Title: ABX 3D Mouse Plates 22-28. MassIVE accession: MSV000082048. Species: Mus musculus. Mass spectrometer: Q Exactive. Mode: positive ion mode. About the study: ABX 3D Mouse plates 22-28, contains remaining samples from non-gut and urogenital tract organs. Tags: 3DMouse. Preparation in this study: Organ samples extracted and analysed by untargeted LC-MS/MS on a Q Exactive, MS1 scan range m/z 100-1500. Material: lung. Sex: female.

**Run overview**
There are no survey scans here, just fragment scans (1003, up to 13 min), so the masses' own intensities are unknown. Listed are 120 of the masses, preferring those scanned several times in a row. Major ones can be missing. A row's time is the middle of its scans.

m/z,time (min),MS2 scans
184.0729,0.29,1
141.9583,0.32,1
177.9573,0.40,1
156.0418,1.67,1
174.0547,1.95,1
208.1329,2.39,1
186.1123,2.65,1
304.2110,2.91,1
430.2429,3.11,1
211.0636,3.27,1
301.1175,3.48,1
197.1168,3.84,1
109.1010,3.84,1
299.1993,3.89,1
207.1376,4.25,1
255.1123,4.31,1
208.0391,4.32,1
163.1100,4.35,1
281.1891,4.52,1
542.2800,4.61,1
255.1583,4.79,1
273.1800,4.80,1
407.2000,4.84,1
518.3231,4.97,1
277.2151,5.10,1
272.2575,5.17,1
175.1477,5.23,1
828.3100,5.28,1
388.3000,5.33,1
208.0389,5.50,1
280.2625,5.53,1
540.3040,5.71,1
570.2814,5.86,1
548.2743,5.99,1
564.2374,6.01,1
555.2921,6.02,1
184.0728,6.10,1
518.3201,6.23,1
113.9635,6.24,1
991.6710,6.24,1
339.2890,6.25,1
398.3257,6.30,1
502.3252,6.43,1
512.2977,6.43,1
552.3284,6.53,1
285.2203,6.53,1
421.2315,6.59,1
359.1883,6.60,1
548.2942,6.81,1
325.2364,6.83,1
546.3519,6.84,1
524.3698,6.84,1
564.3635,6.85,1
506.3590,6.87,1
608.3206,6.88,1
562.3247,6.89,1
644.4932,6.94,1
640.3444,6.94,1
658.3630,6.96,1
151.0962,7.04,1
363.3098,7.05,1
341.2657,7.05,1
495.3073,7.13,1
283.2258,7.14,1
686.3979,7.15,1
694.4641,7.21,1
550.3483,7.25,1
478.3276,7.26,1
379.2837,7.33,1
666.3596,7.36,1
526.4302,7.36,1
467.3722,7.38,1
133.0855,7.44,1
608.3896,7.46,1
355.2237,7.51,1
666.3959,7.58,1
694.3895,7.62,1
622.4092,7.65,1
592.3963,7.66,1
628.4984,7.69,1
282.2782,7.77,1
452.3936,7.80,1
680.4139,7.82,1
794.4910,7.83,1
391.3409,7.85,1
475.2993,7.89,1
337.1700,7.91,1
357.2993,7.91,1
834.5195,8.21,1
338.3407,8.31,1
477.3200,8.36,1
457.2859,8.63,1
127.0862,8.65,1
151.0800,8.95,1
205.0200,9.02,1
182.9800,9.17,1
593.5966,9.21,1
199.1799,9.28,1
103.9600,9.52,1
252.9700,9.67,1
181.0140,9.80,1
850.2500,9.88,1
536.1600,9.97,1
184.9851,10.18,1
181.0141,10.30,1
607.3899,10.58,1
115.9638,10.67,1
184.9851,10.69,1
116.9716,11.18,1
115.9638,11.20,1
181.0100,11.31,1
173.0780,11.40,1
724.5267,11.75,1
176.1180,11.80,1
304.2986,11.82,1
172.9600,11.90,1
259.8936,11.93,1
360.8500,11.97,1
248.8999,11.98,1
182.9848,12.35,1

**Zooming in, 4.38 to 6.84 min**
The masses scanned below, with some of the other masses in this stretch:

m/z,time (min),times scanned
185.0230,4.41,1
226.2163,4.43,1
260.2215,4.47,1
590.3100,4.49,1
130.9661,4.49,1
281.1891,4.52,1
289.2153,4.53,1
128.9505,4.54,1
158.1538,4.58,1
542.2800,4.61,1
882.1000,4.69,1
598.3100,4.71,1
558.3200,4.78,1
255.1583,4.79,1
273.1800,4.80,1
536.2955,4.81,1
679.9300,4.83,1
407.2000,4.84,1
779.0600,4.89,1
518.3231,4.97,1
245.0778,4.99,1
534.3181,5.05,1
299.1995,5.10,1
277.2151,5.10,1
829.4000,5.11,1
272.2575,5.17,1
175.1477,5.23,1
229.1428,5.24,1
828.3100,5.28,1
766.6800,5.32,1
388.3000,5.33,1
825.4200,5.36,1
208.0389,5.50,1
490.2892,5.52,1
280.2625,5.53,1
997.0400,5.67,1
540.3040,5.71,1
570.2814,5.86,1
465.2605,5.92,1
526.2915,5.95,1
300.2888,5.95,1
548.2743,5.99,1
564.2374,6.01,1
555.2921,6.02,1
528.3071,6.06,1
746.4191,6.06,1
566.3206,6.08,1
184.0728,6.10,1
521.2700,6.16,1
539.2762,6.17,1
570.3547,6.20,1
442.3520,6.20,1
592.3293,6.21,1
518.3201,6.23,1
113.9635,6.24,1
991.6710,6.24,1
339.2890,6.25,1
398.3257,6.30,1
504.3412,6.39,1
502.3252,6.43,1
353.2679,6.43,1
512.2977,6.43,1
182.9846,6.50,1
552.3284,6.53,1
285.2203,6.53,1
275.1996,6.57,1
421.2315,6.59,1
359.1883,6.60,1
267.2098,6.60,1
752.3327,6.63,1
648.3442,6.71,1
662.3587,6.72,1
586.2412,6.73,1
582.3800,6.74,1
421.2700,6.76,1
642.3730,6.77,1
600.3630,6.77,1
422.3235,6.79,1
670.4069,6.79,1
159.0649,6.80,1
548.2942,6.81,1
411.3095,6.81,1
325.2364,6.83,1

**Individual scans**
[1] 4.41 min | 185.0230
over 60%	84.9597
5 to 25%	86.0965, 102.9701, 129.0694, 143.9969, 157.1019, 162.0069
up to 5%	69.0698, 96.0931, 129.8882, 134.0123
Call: Reads as calcium adduct ion (CaC5H9N2O3+). Confidence 0.93.

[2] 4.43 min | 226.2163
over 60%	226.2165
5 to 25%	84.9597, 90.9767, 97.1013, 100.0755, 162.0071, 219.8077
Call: Composition C14H28NO+; not identified further. A better scan would help confirm this.

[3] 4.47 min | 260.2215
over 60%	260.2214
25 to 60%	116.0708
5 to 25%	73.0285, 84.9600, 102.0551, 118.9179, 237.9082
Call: [M+H]+ of C14H29NO3; probably CCCCCCCCCCNC(C(=O)O)C(C)O or a near isomer. Confidence 0.73.
Peak formulas, by exact mass:
260.2214 = precursor
116.0708 = C5H10NO2+ (loss of C9H20O)
102.0551 = C4H8NO2+ (loss of C10H22O)
73.0285 = C3H5O2+ (loss of C11H25NO)
Structure candidates for C14H29NO3 [M+H]+, most likely first:
CCCCCCCCCCNC(C(=O)O)C(C)O, p=0.41
CCCCCCCCC(C)NC(C(=O)O)C(C)O, p=0.04
none of these, p=0.55

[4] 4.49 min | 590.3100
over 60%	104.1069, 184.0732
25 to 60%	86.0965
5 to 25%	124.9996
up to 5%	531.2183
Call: Ion formula probably C28H49NO10P+. Confidence 0.75.
Peak formulas, by exact mass:
184.0732 = C5H15NO4P+
124.9996 = C2H6O4P+
104.1069 = C5H14NO+
86.0965 = C5H12N+

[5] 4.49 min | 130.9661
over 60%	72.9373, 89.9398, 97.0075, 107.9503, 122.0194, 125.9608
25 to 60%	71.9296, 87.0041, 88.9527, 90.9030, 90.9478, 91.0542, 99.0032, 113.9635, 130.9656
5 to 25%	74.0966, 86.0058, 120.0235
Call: Reads as iron adduct ion (FeC2H5NO2+). Confidence 0.97.

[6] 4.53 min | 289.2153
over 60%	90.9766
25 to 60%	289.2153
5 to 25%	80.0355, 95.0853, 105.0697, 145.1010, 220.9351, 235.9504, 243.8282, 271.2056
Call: Ion formula probably C19H29O2+. A better scan would help confirm this. Some main peaks are unassigned, so the spectrum may be mixed.

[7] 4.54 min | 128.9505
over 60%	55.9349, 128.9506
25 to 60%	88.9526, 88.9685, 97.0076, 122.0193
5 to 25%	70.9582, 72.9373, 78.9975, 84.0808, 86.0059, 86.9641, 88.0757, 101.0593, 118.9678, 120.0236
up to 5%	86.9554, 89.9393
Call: Reads as inorganic or metal-containing ion. Confidence 0.80.

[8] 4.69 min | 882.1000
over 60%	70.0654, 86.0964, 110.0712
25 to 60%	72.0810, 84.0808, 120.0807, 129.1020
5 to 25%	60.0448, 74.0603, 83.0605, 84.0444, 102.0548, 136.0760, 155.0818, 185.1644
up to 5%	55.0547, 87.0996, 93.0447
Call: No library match. No formula scored well. Small ions: 155.0818 C7H11N2O2+, 136.0760 C8H10NO+, 129.1020 C6H13N2O+, 120.0807 C8H10N+, 110.0712 C5H8N3+, 102.0548 C4H8NO2+, 86.0964 C5H12N+, 84.0808 C5H10N+, 84.0444 C4H6NO+, 83.0605 C4H7N2+, 74.0603 C3H8NO+, 72.0810 C4H10N+, 70.0654 C4H8N+, 60.0448 C2H6NO+. Possible markers: 120.0807 (phenylalanine immonium), 110.0712 (histidine immonium), 86.0964 (leucine or isoleucine immonium).

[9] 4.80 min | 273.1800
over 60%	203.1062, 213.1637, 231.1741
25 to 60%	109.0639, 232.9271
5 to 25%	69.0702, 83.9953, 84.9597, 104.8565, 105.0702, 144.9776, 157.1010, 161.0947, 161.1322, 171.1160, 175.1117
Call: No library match. No formula scored well. Small ions: 69.0702 C5H9+.

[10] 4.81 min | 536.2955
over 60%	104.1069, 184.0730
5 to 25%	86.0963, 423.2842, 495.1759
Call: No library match. Formula candidates: C27H42N3O8+, score 0.28. Small ions: 104.1069 C5H14NO+, 86.0963 C5H12N+. Possible markers: 104.1069 (choline).

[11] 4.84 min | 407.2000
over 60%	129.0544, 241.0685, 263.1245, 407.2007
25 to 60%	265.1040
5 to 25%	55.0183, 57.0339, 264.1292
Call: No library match. No formula scored well. Small ions: 129.0544 C6H9O3+, 57.0339 C3H5O+, 55.0183 C3H3O+.

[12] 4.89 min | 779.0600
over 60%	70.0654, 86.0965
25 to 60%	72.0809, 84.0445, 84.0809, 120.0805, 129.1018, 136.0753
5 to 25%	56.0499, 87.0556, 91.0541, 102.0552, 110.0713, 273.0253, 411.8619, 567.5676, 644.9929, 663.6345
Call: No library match. No formula scored well. Small ions: 136.0753 C8H10NO+, 129.1018 C6H13N2O+, 120.0805 C8H10N+, 110.0713 C5H8N3+, 102.0552 C4H8NO2+, 91.0541 C7H7+, 87.0556 C3H7N2O+, 86.0965 C5H12N+, 84.0809 C5H10N+, 84.0445 C4H6NO+, 72.0809 C4H10N+, 70.0654 C4H8N+, 56.0499 C3H6N+. Possible markers: 136.0753 (tyrosine immonium), 120.0805 (phenylalanine immonium), 86.0965 (leucine or isoleucine immonium).

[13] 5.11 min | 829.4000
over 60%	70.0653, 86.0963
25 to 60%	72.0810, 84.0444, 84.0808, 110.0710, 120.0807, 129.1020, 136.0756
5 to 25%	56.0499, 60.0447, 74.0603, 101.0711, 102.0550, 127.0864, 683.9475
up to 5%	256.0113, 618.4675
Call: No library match. No formula scored well. Small ions: 136.0756 C8H10NO+, 129.1020 C6H13N2O+, 127.0864 C6H11N2O+, 120.0807 C8H10N+, 110.0710 C5H8N3+, 102.0550 C4H8NO2+, 101.0711 C4H9N2O+, 86.0963 C5H12N+, 84.0808 C5H10N+, 84.0444 C4H6NO+, 74.0603 C3H8NO+, 72.0810 C4H10N+, 70.0653 C4H8N+, 60.0447 C2H6NO+, 56.0499 C3H6N+. Possible markers: 136.0756 (tyrosine immonium), 120.0807 (phenylalanine immonium), 110.0710 (histidine immonium).

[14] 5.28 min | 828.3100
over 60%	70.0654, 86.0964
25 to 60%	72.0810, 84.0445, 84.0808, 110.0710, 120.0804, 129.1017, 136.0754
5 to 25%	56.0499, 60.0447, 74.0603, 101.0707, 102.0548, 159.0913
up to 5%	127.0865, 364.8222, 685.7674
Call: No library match. No formula scored well. Small ions: 159.0913 C10H11N2+, 136.0754 C8H10NO+, 129.1017 C6H13N2O+, 120.0804 C8H10N+, 110.0710 C5H8N3+, 102.0548 C4H8NO2+, 101.0707 C4H9N2O+, 86.0964 C5H12N+, 84.0808 C5H10N+, 84.0445 C4H6NO+, 74.0603 C3H8NO+, 72.0810 C4H10N+, 70.0654 C4H8N+, 60.0447 C2H6NO+, 56.0499 C3H6N+. Possible markers: 136.0754 (tyrosine immonium), 120.0804 (phenylalanine immonium), 110.0710 (histidine immonium).

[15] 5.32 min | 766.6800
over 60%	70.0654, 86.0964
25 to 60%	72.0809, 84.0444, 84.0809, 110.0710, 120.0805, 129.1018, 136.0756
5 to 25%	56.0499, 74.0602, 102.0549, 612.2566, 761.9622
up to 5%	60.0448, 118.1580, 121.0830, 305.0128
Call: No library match. No formula scored well. Small ions: 136.0756 C8H10NO+, 129.1018 C6H13N2O+, 120.0805 C8H10N+, 110.0710 C5H8N3+, 102.0549 C4H8NO2+, 86.0964 C5H12N+, 84.0809 C5H10N+, 84.0444 C4H6NO+, 74.0602 C3H8NO+, 72.0809 C4H10N+, 70.0654 C4H8N+, 56.0499 C3H6N+. Possible markers: 136.0756 (tyrosine immonium), 120.0805 (phenylalanine immonium), 110.0710 (histidine immonium).

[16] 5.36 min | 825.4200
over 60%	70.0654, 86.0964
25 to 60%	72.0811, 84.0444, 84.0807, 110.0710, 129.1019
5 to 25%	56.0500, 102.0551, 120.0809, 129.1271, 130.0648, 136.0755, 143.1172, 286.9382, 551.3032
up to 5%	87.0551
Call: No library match. No formula scored well. Small ions: 136.0755 C8H10NO+, 130.0648 C9H8N+, 129.1271 C8H17O+, 129.1019 C6H13N2O+, 120.0809 C8H10N+, 110.0710 C5H8N3+, 102.0551 C4H8NO2+, 86.0964 C5H12N+, 84.0807 C5H10N+, 84.0444 C4H6NO+, 72.0811 C4H10N+, 70.0654 C4H8N+, 56.0500 C3H6N+. Possible markers: 136.0755 (tyrosine immonium), 110.0710 (histidine immonium), 86.0964 (leucine or isoleucine immonium).

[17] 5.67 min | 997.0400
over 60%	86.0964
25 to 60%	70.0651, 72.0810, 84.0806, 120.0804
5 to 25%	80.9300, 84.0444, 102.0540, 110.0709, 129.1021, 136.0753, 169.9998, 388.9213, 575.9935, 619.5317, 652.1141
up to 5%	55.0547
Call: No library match. No formula scored well. Small ions: 136.0753 C8H10NO+, 129.1021 C6H13N2O+, 120.0804 C8H10N+, 110.0709 C5H8N3+, 86.0964 C5H12N+, 84.0806 C5H10N+, 84.0444 C4H6NO+, 72.0810 C4H10N+, 70.0651 C4H8N+. Possible markers: 136.0753 (tyrosine immonium), 120.0804 (phenylalanine immonium), 110.0709 (histidine immonium).

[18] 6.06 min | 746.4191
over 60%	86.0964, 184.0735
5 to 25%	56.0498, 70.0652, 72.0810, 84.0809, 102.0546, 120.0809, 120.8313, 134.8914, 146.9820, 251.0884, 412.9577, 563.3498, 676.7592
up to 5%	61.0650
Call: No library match. Formula candidates: C35H66NNaO12P+, score 0.19. Small ions: 120.0809 C8H10N+, 102.0546 C4H8NO2+, 86.0964 C5H12N+, 84.0809 C5H10N+, 72.0810 C4H10N+, 70.0652 C4H8N+, 56.0498 C3H6N+.

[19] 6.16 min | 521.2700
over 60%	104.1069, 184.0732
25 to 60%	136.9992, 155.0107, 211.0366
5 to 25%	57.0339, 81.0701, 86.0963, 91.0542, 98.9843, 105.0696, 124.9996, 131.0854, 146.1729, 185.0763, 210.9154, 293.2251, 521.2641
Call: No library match. No formula scored well. Small ions: 131.0854 C10H11+, 105.0696 C8H9+, 104.1069 C5H14NO+, 91.0542 C7H7+, 86.0963 C5H12N+, 81.0701 C6H9+, 57.0339 C3H5O+. Possible markers: 104.1069 (choline).

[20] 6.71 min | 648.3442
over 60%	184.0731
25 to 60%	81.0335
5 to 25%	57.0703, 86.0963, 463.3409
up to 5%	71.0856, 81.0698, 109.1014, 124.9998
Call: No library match. No formula scored well. Small ions: 86.0963 C5H12N+, 81.0335 C5H5O+, 57.0703 C4H9+.

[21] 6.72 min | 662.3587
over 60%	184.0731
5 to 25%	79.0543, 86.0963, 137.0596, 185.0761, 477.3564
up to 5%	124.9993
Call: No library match. No formula scored well. Small ions: 137.0596 C8H9O2+, 86.0963 C5H12N+, 79.0543 C6H7+.

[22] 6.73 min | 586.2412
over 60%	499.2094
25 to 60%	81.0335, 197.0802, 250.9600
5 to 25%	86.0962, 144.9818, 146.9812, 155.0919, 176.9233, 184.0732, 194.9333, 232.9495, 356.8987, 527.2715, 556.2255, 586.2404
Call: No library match. No formula scored well. Small ions: 155.0919 C6H11N4O+, 86.0962 C5H12N+, 81.0335 C5H5O+.

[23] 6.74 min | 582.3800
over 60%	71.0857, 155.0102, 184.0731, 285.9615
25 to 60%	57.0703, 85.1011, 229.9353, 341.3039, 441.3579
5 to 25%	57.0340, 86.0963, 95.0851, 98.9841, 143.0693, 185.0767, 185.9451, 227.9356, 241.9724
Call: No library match. No formula scored well. Small ions: 95.0851 C7H11+, 86.0963 C5H12N+, 85.1011 C6H13+, 71.0857 C5H11+, 57.0703 C4H9+, 57.0340 C3H5O+.

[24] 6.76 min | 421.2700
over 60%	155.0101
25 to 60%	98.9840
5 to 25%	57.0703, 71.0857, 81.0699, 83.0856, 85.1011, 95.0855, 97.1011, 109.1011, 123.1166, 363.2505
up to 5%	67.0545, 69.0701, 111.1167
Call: Ion formula probably C23H42KO4+. This ion alone may not settle the call. Confidence 0.80.
Peak formulas, by exact mass:
155.0101 = C5H8KO3+
123.1166 = C9H15+
109.1011 = C8H13+
98.9840 = C2H4KO2+
97.1011 = C7H13+
95.0855 = C7H11+
85.1011 = C6H13+
83.0856 = C6H11+
81.0699 = C6H9+
71.0857 = C5H11+
69.0701 = C5H9+
67.0545 = C5H7+
57.0703 = C4H9+

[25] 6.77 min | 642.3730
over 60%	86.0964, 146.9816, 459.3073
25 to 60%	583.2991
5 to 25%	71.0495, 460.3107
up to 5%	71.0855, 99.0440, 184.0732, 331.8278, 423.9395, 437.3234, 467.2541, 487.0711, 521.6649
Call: Ion formula probably C31H58NNaO9P+.
Peak formulas, by exact mass:
583.2991 = C28H49NaO9P+ (loss of C3H9N)
146.9816 = C2H5NaO4P+
99.0440 = C5H7O2+
86.0964 = C5H12N+
71.0495 = C4H7O+

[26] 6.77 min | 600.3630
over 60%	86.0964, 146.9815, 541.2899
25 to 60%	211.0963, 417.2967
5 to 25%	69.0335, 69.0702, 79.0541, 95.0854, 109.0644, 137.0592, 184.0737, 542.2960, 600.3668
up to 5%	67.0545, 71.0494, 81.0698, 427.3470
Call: Ion C29H56NNaO8P+, likely [M+Na]+ of C29H56NO8P; structure open. Confidence 0.90.
Peak formulas, by exact mass:
600.3668 = precursor
541.2899 = C26H47NaO8P+ (loss of C3H9N)
417.2967 = C24H42NaO4+ (loss of C5H14NO4P)
211.0963 = C11H15O4+
146.9815 = C2H5NaO4P+
137.0592 = C8H9O2+
109.0644 = C7H9O+
95.0854 = C7H11+
86.0964 = C5H12N+
81.0698 = C6H9+
79.0541 = C6H7+
71.0494 = C4H7O+
69.0702 = C5H9+
69.0335 = C4H5O+
67.0545 = C5H7+

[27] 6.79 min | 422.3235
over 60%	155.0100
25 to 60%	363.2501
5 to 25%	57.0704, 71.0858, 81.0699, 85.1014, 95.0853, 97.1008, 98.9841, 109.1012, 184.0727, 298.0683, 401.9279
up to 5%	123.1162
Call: Composition C23H45NNaO4+; not identified further. Confidence 0.96. Class: Fatty Acyls.
Peak formulas, by exact mass:
363.2501 = C20H36NaO4+ (loss of C3H9N)
123.1162 = C9H15+
109.1012 = C8H13+
97.1008 = C7H13+
95.0853 = C7H11+
85.1014 = C6H13+
81.0699 = C6H9+
71.0858 = C5H11+
57.0704 = C4H9+

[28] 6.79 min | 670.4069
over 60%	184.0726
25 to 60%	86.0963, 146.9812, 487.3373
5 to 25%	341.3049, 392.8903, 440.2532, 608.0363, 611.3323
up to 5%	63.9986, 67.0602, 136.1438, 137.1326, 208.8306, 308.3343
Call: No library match. No formula scored well. Mass differences fit C3H9N to 611.3323. Small ions: 86.0963 C5H12N+.

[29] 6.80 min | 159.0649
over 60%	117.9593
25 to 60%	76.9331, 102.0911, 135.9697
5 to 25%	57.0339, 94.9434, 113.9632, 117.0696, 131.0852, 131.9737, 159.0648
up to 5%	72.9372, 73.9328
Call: Ion formula probably C7H11O4+. A better scan would help confirm this. Some main peaks are unassigned, so the spectrum may be mixed.

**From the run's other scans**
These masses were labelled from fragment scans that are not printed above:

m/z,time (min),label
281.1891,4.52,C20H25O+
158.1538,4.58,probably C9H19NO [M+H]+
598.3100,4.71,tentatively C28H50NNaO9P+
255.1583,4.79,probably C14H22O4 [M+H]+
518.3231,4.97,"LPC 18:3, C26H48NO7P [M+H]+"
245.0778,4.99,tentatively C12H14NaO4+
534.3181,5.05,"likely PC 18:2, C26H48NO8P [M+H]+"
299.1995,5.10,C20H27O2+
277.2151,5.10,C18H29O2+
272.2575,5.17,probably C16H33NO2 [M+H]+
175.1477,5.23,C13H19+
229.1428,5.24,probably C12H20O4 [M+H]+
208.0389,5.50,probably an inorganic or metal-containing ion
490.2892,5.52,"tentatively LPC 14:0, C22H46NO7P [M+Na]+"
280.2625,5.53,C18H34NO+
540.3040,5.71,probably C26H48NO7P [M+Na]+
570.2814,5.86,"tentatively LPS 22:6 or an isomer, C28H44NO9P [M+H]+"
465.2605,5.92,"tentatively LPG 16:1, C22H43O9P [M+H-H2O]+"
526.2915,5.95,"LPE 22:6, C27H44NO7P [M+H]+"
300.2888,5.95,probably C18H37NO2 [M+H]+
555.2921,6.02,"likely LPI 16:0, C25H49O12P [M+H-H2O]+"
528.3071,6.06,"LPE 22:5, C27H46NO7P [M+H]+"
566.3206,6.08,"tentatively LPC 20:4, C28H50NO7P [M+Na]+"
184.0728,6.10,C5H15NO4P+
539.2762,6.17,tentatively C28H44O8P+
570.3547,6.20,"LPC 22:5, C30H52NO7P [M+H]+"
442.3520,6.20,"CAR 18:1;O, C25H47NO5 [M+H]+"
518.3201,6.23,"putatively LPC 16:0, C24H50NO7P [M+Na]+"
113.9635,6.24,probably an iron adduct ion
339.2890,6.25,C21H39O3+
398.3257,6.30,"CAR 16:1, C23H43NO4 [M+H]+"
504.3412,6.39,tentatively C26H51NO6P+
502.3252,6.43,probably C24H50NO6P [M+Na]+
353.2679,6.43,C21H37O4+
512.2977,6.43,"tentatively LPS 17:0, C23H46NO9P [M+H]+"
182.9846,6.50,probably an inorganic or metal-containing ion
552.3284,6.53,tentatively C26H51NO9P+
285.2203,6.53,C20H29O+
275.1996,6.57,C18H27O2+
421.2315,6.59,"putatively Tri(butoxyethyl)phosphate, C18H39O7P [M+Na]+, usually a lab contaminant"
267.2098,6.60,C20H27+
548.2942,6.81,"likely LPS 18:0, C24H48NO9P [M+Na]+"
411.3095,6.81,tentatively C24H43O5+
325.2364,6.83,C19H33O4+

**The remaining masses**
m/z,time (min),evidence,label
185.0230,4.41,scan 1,probably a calcium adduct ion
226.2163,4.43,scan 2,probably C14H28NO+
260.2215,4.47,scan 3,"likely CCCCCCCCCCNC(C(=O)O)C(C)O or an isomer, C14H29NO3 [M+H]+"
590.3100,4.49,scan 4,tentatively C28H49NO10P+
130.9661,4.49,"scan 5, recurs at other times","probably an iron adduct ion (perhaps background, or a peak's tail)"
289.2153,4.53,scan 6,tentatively C19H29O2+ (the spectrum may be mixed)
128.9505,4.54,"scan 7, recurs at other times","probably an inorganic or metal-containing ion (perhaps background, or a peak's tail)"
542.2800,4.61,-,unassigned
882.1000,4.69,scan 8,unassigned
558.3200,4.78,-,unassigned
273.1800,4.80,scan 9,unassigned
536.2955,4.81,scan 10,unassigned
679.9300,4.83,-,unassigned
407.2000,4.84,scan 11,unassigned
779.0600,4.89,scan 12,unassigned
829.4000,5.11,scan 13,unassigned
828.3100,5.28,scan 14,unassigned
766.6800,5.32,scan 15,unassigned
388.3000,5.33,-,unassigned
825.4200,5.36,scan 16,unassigned
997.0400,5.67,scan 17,unassigned
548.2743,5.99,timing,probably [M+Na]+ of the molecule that gives 526.2915 (LPE 22:6)
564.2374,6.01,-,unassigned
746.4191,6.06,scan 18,unassigned
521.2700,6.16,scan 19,unassigned
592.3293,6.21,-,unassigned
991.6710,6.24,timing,probably [2M+H]+ of the molecule that gives 518.3201 (putatively LPC 16:0)
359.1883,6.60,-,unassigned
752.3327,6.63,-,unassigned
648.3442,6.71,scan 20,unassigned
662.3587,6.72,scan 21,unassigned
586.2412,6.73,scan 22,unassigned
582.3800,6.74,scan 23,unassigned
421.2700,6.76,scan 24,tentatively C23H42KO4+
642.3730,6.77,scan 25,tentatively C31H58NNaO9P+
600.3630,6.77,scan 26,probably C29H56NO8P [M+Na]+
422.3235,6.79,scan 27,C23H45NNaO4+
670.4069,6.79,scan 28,unassigned
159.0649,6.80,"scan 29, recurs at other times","tentatively C7H11O4+ (the spectrum may be mixed) (perhaps background, or a peak's tail)"

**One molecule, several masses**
- At 5.95 min, 2 masses probably come from one molecule, LPE 22:6 (C27H44NO7P): 526.2915 [M+H]+ and 548.2743 [M+Na]+.
- At 6.23 min, 2 masses probably come from one molecule, putatively LPC 16:0 (C24H50NO7P): 518.3201 [M+Na]+ and 991.6710 [2M+H]+.